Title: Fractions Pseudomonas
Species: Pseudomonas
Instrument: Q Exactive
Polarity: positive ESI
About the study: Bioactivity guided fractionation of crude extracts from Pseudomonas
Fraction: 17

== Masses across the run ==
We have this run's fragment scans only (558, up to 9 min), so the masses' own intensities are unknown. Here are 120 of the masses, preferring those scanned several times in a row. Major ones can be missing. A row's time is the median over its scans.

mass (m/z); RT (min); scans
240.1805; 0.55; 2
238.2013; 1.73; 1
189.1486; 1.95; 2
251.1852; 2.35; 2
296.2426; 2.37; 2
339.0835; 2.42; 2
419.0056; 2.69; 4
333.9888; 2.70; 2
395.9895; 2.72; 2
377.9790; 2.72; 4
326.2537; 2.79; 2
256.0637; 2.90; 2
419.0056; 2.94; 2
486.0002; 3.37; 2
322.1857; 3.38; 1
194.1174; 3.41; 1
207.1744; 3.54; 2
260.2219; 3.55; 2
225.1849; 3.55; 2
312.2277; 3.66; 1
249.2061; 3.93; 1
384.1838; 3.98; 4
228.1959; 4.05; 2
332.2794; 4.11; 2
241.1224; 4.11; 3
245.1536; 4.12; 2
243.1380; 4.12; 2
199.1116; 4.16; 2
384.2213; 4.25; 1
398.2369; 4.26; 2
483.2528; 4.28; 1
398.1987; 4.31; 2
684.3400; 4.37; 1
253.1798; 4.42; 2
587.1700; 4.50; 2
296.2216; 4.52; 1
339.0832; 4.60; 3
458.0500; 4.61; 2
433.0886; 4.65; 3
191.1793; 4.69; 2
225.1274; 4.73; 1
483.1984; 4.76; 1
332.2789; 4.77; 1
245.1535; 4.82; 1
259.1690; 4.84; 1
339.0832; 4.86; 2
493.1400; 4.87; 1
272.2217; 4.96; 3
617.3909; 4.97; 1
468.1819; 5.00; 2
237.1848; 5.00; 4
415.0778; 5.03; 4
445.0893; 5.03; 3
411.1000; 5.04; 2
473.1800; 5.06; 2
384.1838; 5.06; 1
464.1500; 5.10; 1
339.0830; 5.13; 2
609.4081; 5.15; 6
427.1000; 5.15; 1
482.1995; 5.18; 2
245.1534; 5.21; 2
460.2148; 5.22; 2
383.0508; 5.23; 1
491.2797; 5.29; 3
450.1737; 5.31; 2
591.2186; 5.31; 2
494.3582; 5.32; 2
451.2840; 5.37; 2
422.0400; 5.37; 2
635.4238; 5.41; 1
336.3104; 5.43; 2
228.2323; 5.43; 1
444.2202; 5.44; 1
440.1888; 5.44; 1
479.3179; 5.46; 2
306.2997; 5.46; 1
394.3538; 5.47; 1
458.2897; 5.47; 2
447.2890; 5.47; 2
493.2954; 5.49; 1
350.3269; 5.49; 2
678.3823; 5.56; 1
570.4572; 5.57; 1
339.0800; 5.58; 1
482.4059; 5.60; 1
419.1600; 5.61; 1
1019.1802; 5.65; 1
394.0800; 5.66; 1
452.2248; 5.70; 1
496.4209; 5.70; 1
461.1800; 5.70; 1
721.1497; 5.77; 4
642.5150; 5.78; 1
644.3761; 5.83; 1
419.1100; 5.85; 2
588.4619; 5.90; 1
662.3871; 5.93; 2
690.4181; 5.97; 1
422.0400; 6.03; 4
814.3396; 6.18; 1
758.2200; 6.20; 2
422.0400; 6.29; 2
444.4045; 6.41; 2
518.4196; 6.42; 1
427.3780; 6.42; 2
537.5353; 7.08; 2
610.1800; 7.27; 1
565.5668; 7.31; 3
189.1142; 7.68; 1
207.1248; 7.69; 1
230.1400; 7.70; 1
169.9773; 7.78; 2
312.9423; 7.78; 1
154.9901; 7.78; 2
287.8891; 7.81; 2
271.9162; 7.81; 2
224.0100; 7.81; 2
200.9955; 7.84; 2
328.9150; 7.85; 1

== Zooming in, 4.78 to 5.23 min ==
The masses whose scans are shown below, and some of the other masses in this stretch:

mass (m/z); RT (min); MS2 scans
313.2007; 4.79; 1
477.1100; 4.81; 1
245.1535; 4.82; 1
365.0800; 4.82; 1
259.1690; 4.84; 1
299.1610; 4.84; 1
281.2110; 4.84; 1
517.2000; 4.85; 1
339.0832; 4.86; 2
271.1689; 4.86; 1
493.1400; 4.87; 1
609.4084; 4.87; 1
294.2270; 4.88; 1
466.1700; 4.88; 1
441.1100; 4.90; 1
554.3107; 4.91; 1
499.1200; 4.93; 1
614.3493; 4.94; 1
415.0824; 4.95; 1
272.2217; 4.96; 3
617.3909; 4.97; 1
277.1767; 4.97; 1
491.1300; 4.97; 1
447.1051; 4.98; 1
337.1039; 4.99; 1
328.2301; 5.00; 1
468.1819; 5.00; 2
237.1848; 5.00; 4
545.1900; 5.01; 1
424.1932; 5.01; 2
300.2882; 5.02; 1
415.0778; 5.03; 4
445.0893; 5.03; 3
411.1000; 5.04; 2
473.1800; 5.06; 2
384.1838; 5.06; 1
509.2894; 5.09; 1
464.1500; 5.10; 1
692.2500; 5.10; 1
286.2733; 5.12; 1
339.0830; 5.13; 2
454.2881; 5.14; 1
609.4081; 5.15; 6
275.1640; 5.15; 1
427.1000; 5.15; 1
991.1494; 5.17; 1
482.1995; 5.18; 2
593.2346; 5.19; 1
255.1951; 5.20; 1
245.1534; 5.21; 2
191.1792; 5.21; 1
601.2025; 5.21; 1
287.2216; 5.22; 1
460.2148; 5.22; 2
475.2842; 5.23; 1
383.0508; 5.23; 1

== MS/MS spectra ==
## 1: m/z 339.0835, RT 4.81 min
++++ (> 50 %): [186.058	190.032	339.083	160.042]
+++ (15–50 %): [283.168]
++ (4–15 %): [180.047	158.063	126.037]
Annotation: Tentative: Pyochelin Methyl Ester (C15H18N2O3S2, [M+H]+), COC(=O)C1CSC(C2CSC(c3ccccc3O)=N2)N1C, or a close isomer. Belongs to Organic acids and derivatives / Carboxylic acids and derivatives.
Assigned peaks: m/z 126.037 C6H8NS+; m/z 158.063 C7H12NOS+; m/z 160.042 C6H10NO2S+; m/z 180.047 C9H10NOS+; m/z 186.058 C8H12NO2S+; m/z 190.032 C10H8NOS+; m/z 339.083 C15H19N2O3S2+ precursor

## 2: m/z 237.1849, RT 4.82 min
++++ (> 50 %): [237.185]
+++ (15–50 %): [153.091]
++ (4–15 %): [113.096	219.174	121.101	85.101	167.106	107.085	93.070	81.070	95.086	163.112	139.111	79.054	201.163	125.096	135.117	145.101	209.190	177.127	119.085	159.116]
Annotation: Ion formula C15H25O2+; adduct and structure open. Confidence 1.00.
Assigned peaks: m/z 79.054 C6H7+; m/z 81.070 C6H9+; m/z 85.101 C6H13+; m/z 93.070 C7H9+; m/z 95.086 C7H11+; m/z 107.085 C8H11+; m/z 113.096 C7H13O+; m/z 119.085 C9H11+; m/z 121.101 C9H13+; m/z 125.096 C8H13O+; m/z 135.117 C10H15+; m/z 139.111 C9H15O+ (C6H10O lost); m/z 153.091 C9H13O2+ (C6H12 lost); m/z 159.116 C12H15+; m/z 163.112 C11H15O+ (C4H10O lost); m/z 167.106 C10H15O2+ (C5H10 lost); m/z 177.127 C12H17O+ (C3H8O lost); m/z 201.163 C15H21+ (2 H2O lost); m/z 209.190 C14H25O+ (CO lost); m/z 219.174 C15H23O+ (H2O lost); m/z 237.185 C15H25O2+ precursor

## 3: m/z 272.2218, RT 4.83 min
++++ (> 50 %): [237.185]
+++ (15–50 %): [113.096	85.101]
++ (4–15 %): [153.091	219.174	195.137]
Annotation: Likely formula C15H26O3 ([M+NH4]+, ion C15H30NO3+). Confidence 0.98.
Assigned peaks: m/z 85.101 C6H13+; m/z 113.096 C7H13O+; m/z 195.137 C12H19O2+; m/z 219.174 C15H23O+ (2 H2O + NH3 lost); m/z 237.185 C15H25O2+ (H2O + NH3 lost)

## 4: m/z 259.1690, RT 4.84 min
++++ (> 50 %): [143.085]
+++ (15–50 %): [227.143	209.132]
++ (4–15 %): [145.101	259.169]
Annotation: Ion formula C17H23O2+; adduct and structure open. Confidence 1.00.
Assigned peaks: m/z 143.085 C11H11+; m/z 145.101 C11H13+; m/z 209.132 C16H17+; m/z 227.143 C16H19O+ (CH4O lost); m/z 259.169 C17H23O2+ precursor

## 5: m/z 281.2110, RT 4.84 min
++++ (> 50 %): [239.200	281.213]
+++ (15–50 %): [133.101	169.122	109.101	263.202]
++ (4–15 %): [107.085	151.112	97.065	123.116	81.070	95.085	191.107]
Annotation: Ion formula C17H29O3+; adduct and structure open. Confidence 0.99.
Assigned peaks: m/z 81.070 C6H9+; m/z 95.085 C7H11+; m/z 97.065 C6H9O+; m/z 107.085 C8H11+; m/z 109.101 C8H13+; m/z 123.116 C9H15+; m/z 133.101 C10H13+; m/z 151.112 C10H15O+; m/z 169.122 C10H17O2+; m/z 239.200 C15H27O2+ (C2H2O lost); m/z 263.202 C17H27O2+ (H2O lost); m/z 281.213 C17H29O3+ precursor

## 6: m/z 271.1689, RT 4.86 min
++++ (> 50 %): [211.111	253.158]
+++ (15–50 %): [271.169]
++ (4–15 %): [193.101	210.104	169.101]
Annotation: Ion formula C18H23O2+; adduct and structure open. Confidence 1.00.
Assigned peaks: m/z 169.101 C13H13+; m/z 193.101 C15H13+; m/z 211.111 C15H15O+ (C3H8O lost); m/z 253.158 C18H21O+ (H2O lost); m/z 271.169 C18H23O2+ precursor

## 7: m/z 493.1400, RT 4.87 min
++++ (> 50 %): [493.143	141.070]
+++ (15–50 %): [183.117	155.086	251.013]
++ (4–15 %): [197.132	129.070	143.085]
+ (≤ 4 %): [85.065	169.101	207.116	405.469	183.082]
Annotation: Small ions: 155.086 C12H11+, 143.085 C11H11+, 141.070 C11H9+, 129.070 C10H9+, 85.065 C5H9O+. Formula candidates: C29H21N2O6+, score 0.16. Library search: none.

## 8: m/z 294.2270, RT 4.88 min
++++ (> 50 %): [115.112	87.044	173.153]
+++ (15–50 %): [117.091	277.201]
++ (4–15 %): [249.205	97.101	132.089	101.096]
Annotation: Likely formula C14H28O5 ([M+NH4]+, ion C14H32NO5+). Confidence 0.98.
Assigned peaks: m/z 87.044 C4H7O2+; m/z 97.101 C7H13+; m/z 101.096 C6H13O+; m/z 115.112 C7H15O+; m/z 117.091 C6H13O2+; m/z 173.153 C10H21O2+; m/z 249.205 C13H29O4+ (CH3NO lost); m/z 277.201 C14H29O5+ (NH3 lost)
Ranked candidates for C14H28O5 [M+NH4]+: 2-[2-(2-butoxypropoxy)propoxy]propyl formate, CCCCOC(C)COC(C)COC(C)COC=O 0.09; CCCCOCC(C)OCC(C)OCC(C)OC=O (in silico) 0.07; CCCCOCCCOCCCOCCCOC=O (in silico) 0.03; 2-[2-(2-butan-2-yloxypropoxy)propoxy]propyl formate, CCC(C)OC(C)COC(C)COC(C)COC=O 0.03; none of these 0.78

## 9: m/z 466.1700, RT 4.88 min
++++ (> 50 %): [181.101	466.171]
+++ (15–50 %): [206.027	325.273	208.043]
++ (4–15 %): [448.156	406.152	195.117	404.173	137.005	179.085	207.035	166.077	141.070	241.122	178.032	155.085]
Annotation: Small ions: 141.070 C11H9+. Formula candidates: C26H28NO5S+, score 0.10; C17H33NNaO10S+, score 0.09. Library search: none.

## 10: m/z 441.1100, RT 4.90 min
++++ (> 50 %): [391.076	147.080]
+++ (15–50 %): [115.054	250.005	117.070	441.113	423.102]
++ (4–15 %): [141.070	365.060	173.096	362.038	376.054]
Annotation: Small ions: 141.070 C11H9+, 117.070 C9H9+, 115.054 C9H7+. No formula scored well. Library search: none.

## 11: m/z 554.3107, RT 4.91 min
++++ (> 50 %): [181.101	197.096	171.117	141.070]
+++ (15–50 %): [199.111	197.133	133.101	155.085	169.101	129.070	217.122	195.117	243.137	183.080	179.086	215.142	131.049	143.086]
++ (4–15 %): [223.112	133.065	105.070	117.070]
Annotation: Likely formula C32H40O7 ([M+NH4]+, ion C32H44NO7+). Confidence 0.77.
Assigned peaks: m/z 105.070 C8H9+; m/z 117.070 C9H9+; m/z 129.070 C10H9+; m/z 131.049 C9H7O+; m/z 133.065 C9H9O+; m/z 133.101 C10H13+; m/z 141.070 C11H9+; m/z 143.086 C11H11+; m/z 155.085 C12H11+; m/z 169.101 C13H13+; m/z 171.117 C13H15+; m/z 179.086 C14H11+; m/z 181.101 C14H13+; m/z 183.080 C13H11O+; m/z 195.117 C15H15+; m/z 197.096 C14H13O+; m/z 197.133 C15H17+; m/z 199.111 C14H15O+; m/z 215.142 C15H19O+; m/z 217.122 C14H17O2+; m/z 223.112 C16H15O+; m/z 243.137 C16H19O2+

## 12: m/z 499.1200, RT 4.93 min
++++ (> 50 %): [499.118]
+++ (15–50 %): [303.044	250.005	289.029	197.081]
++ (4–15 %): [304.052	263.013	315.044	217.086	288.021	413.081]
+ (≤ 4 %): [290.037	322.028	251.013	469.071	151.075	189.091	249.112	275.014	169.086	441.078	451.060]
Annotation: Formula candidates: C20H23N2O13+, score 0.45. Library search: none.

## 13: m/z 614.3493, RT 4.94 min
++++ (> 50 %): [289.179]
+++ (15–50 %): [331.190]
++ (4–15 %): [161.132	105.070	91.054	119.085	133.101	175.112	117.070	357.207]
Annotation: Small ions: 161.132 C12H17+, 133.101 C10H13+, 119.085 C9H11+, 117.070 C9H9+, 105.070 C8H9+, 91.054 C7H7+. Formula candidates: C38H48NO6+, score 0.11. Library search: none.

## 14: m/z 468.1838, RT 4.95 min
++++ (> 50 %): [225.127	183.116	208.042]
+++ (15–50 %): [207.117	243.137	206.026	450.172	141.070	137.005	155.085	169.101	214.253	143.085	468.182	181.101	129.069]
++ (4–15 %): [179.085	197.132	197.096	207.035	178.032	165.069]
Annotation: Likely formula C26H29NO5S ([M+H]+, ion C26H30NO5S+). Confidence 0.86.
Assigned peaks: m/z 129.069 C10H9+; m/z 137.005 C7H5OS+; m/z 141.070 C11H9+; m/z 143.085 C11H11+; m/z 155.085 C12H11+; m/z 165.069 C13H9+; m/z 169.101 C13H13+; m/z 178.032 C9H8NOS+; m/z 179.085 C14H11+; m/z 181.101 C14H13+; m/z 183.116 C14H15+; m/z 197.096 C14H13O+; m/z 197.132 C15H17+; m/z 206.026 C10H8NO2S+; m/z 207.035 C10H9NO2S+•; m/z 207.117 C16H15+; m/z 208.042 C10H10NO2S+; m/z 225.127 C16H17O+; m/z 243.137 C16H19O2+; m/z 450.172 C26H28NO4S+ (H2O lost); m/z 468.182 C26H30NO5S+ precursor

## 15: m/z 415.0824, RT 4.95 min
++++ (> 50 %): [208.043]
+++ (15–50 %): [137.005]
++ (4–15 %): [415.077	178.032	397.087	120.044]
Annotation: Possibly a dimer of the ion at 208.043. Formula candidates: C20H14F3N4OS+, score 0.78; C16H19N2O9S+, score 0.16. Under C20H14F3N4OS+: assigned ions: 178.032 C9H8NOS+, 137.005 C7H5OS+, 120.044 C7H6NO+. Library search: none.

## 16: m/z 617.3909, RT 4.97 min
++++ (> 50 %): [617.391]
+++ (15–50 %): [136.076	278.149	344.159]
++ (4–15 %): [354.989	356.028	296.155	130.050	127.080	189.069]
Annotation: Small ions: 136.076 C8H10NO+, 130.050 C5H8NO3+. No formula scored well. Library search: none.

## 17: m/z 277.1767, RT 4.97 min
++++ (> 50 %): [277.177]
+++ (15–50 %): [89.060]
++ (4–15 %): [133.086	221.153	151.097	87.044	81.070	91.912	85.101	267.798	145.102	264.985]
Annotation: Appears at about the same time as scan 3, and the two masses fit one molecule, C15H26O3, as [M+NH4]+ there and [M+Na]+ here. That would make the ion C15H26NaO3+.
Assigned peaks: m/z 81.070 C6H9+; m/z 85.101 C6H13+; m/z 87.044 C4H7O2+; m/z 145.102 C11H13+; m/z 221.153 C14H21O2+; m/z 277.177 C15H26NaO3+ precursor

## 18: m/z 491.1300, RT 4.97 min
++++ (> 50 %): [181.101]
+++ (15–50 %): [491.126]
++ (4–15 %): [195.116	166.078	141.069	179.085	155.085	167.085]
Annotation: Small ions: 155.085 C12H11+, 141.069 C11H9+. Formula candidates: C20H28O12P+, score 0.41; C22H23N2O11+, score 0.38. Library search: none.

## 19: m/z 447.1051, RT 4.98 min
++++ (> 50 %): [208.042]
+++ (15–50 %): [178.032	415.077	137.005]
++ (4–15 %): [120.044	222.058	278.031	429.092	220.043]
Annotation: Likely formula C21H22N2O5S2 ([M+H]+, ion C21H23N2O5S2+). Confidence 0.99.
Assigned peaks: m/z 120.044 C7H6NO+; m/z 137.005 C7H5OS+; m/z 178.032 C9H8NOS+; m/z 208.042 C10H10NO2S+; m/z 220.043 C11H10NO2S+; m/z 222.058 C11H12NO2S+; m/z 278.031 C13H12NO2S2+; m/z 415.077 C20H19N2O4S2+ (CH4O lost); m/z 429.092 C21H21N2O4S2+ (H2O lost)

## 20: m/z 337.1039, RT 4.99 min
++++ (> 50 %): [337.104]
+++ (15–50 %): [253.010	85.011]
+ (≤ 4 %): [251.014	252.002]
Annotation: Formula candidates: C16H21N2O2S2+, score 0.30. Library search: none.

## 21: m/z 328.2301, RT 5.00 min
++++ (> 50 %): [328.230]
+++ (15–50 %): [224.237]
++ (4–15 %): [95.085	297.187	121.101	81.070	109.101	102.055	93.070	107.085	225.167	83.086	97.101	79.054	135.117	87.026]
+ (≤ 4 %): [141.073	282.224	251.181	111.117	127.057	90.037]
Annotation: Ion formula C18H34NO2S+; adduct and structure open. Confidence 0.90.
Assigned peaks: m/z 79.054 C6H7+; m/z 81.070 C6H9+; m/z 83.086 C6H11+; m/z 87.026 C4H7S+; m/z 90.037 C3H8NS+; m/z 93.070 C7H9+; m/z 95.085 C7H11+; m/z 97.101 C7H13+; m/z 102.055 C4H8NO2+; m/z 107.085 C8H11+; m/z 109.101 C8H13+; m/z 111.117 C8H15+; m/z 121.101 C9H13+; m/z 127.057 C7H11S+; m/z 135.117 C10H15+; m/z 141.073 C8H13S+; m/z 224.237 C15H30N+; m/z 225.167 C14H25S+; m/z 251.181 C16H27S+ (C2H7NO2 lost); m/z 282.224 C17H32NS+ (CH2O2 lost); m/z 297.187 C17H29O2S+ (CH5N lost); m/z 328.230 C18H34NO2S+ precursor

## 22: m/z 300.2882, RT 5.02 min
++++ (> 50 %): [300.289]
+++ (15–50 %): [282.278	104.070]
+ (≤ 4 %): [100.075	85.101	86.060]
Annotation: Tentatively the lipid SPB 18:1;O2 (C18H37NO2, [M+H]+). Confidence 0.53.
Assigned peaks: m/z 85.101 C6H13+; m/z 86.060 C4H8NO+; m/z 100.075 C5H10NO+; m/z 104.070 C4H10NO2+; m/z 282.278 C18H36NO+ (H2O lost); m/z 300.289 C18H38NO2+ precursor

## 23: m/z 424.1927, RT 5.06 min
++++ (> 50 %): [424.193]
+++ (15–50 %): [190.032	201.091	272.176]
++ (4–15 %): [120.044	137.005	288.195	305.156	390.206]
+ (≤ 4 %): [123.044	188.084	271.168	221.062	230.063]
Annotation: Losses from the precursor: H2S to 390.206. Formula candidates: C25H30NO3S+, score 0.48. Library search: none.

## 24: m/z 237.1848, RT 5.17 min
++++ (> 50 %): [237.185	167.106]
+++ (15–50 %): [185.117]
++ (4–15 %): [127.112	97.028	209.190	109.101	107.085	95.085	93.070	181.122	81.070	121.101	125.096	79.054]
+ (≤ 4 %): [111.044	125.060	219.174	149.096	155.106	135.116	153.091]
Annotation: This mass peaks at the same time as that of scan 3, and the two masses fit one molecule, C15H26O3, as [M+NH4]+ there and [M+H-H2O]+ here. That would make the ion C15H25O2+.
Assigned peaks: m/z 79.054 C6H7+; m/z 81.070 C6H9+; m/z 93.070 C7H9+; m/z 95.085 C7H11+; m/z 97.028 C5H5O2+; m/z 107.085 C8H11+; m/z 109.101 C8H13+; m/z 111.044 C6H7O2+; m/z 121.101 C9H13+; m/z 125.060 C7H9O2+; m/z 125.096 C8H13O+; m/z 127.112 C8H15O+; m/z 135.116 C10H15+; m/z 149.096 C10H13O+ (C5H12O lost); m/z 153.091 C9H13O2+ (C6H12 lost); m/z 155.106 C9H15O2+ (C6H10 lost); m/z 167.106 C10H15O2+ (C5H10 lost); m/z 181.122 C11H17O2+ (C4H8 lost); m/z 209.190 C14H25O+ (CO lost); m/z 219.174 C15H23O+ (H2O lost); m/z 237.185 C15H25O2+ precursor

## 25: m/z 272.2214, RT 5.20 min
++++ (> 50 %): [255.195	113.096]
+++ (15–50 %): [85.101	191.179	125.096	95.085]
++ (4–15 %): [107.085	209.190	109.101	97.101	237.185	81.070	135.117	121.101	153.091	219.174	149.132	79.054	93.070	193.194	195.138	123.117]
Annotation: Ion formula C15H30NO3+; adduct and structure open. Confidence 1.00.
Assigned peaks: m/z 79.054 C6H7+; m/z 81.070 C6H9+; m/z 85.101 C6H13+; m/z 93.070 C7H9+; m/z 95.085 C7H11+; m/z 97.101 C7H13+; m/z 107.085 C8H11+; m/z 109.101 C8H13+; m/z 113.096 C7H13O+; m/z 121.101 C9H13+; m/z 123.117 C9H15+; m/z 125.096 C8H13O+; m/z 135.117 C10H15+; m/z 149.132 C11H17+; m/z 191.179 C14H23+; m/z 193.194 C14H25+ (CH5NO3 lost); m/z 195.138 C12H19O2+; m/z 209.190 C14H25O+ (CH5NO2 lost); m/z 219.174 C15H23O+ (2 H2O + NH3 lost); m/z 237.185 C15H25O2+ (H2O + NH3 lost); m/z 255.195 C15H27O3+ (NH3 lost)

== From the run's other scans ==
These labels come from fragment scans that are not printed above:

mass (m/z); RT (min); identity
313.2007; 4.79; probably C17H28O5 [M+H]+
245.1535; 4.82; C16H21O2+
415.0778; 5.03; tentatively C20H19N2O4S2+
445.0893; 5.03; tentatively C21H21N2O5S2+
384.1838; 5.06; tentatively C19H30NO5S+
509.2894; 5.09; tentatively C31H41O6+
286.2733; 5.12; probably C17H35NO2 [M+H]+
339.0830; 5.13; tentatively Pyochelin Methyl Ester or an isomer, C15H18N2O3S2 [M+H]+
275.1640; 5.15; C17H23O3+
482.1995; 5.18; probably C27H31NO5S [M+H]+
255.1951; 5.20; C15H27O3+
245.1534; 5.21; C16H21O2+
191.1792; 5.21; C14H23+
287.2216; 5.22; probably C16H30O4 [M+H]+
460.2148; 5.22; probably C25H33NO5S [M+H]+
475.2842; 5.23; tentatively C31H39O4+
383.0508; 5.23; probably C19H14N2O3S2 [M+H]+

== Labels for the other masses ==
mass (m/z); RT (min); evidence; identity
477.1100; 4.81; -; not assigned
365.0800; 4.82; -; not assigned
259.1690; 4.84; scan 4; C17H23O2+
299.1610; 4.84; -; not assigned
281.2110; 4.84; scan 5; C17H29O3+
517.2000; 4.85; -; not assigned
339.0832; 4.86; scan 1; tentatively Pyochelin Methyl Ester or an isomer, C15H18N2O3S2 [M+H]+
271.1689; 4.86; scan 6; C18H23O2+
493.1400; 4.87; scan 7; not assigned
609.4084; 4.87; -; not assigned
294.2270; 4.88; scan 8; probably C14H28O5 [M+NH4]+
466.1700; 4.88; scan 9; not assigned
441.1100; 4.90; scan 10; not assigned
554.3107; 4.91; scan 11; probably C32H40O7 [M+NH4]+
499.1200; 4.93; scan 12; not assigned
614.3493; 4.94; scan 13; not assigned
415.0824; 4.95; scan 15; not assigned
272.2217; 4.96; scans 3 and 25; probably C15H26O3 [M+NH4]+
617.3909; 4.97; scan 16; not assigned
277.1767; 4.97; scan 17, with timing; probably [M+Na]+ of the molecule that gives 272.2217 (C15H26O3)
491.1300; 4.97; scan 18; not assigned
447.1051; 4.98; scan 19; probably C21H22N2O5S2 [M+H]+
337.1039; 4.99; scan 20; not assigned
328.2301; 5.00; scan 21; C18H34NO2S+
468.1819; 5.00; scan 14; probably C26H29NO5S [M+H]+
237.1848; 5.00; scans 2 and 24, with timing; probably [M+H-H2O]+ of the molecule that gives 272.2217 (C15H26O3)
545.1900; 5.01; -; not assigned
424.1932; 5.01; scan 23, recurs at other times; not assigned (perhaps background, or a peak's tail)
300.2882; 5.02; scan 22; tentatively SPB 18:1;O2, C18H37NO2 [M+H]+
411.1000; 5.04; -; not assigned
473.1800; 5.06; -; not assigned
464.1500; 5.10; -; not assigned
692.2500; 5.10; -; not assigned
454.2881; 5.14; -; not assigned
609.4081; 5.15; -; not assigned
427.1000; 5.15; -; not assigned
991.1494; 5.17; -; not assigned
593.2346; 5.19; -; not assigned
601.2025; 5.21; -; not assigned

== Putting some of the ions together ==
- At 4.96 min, 3 masses probably come from one molecule, C15H26O3: 272.2217 [M+NH4]+, 277.1767 [M+Na]+ and 237.1848 [M+H-H2O]+.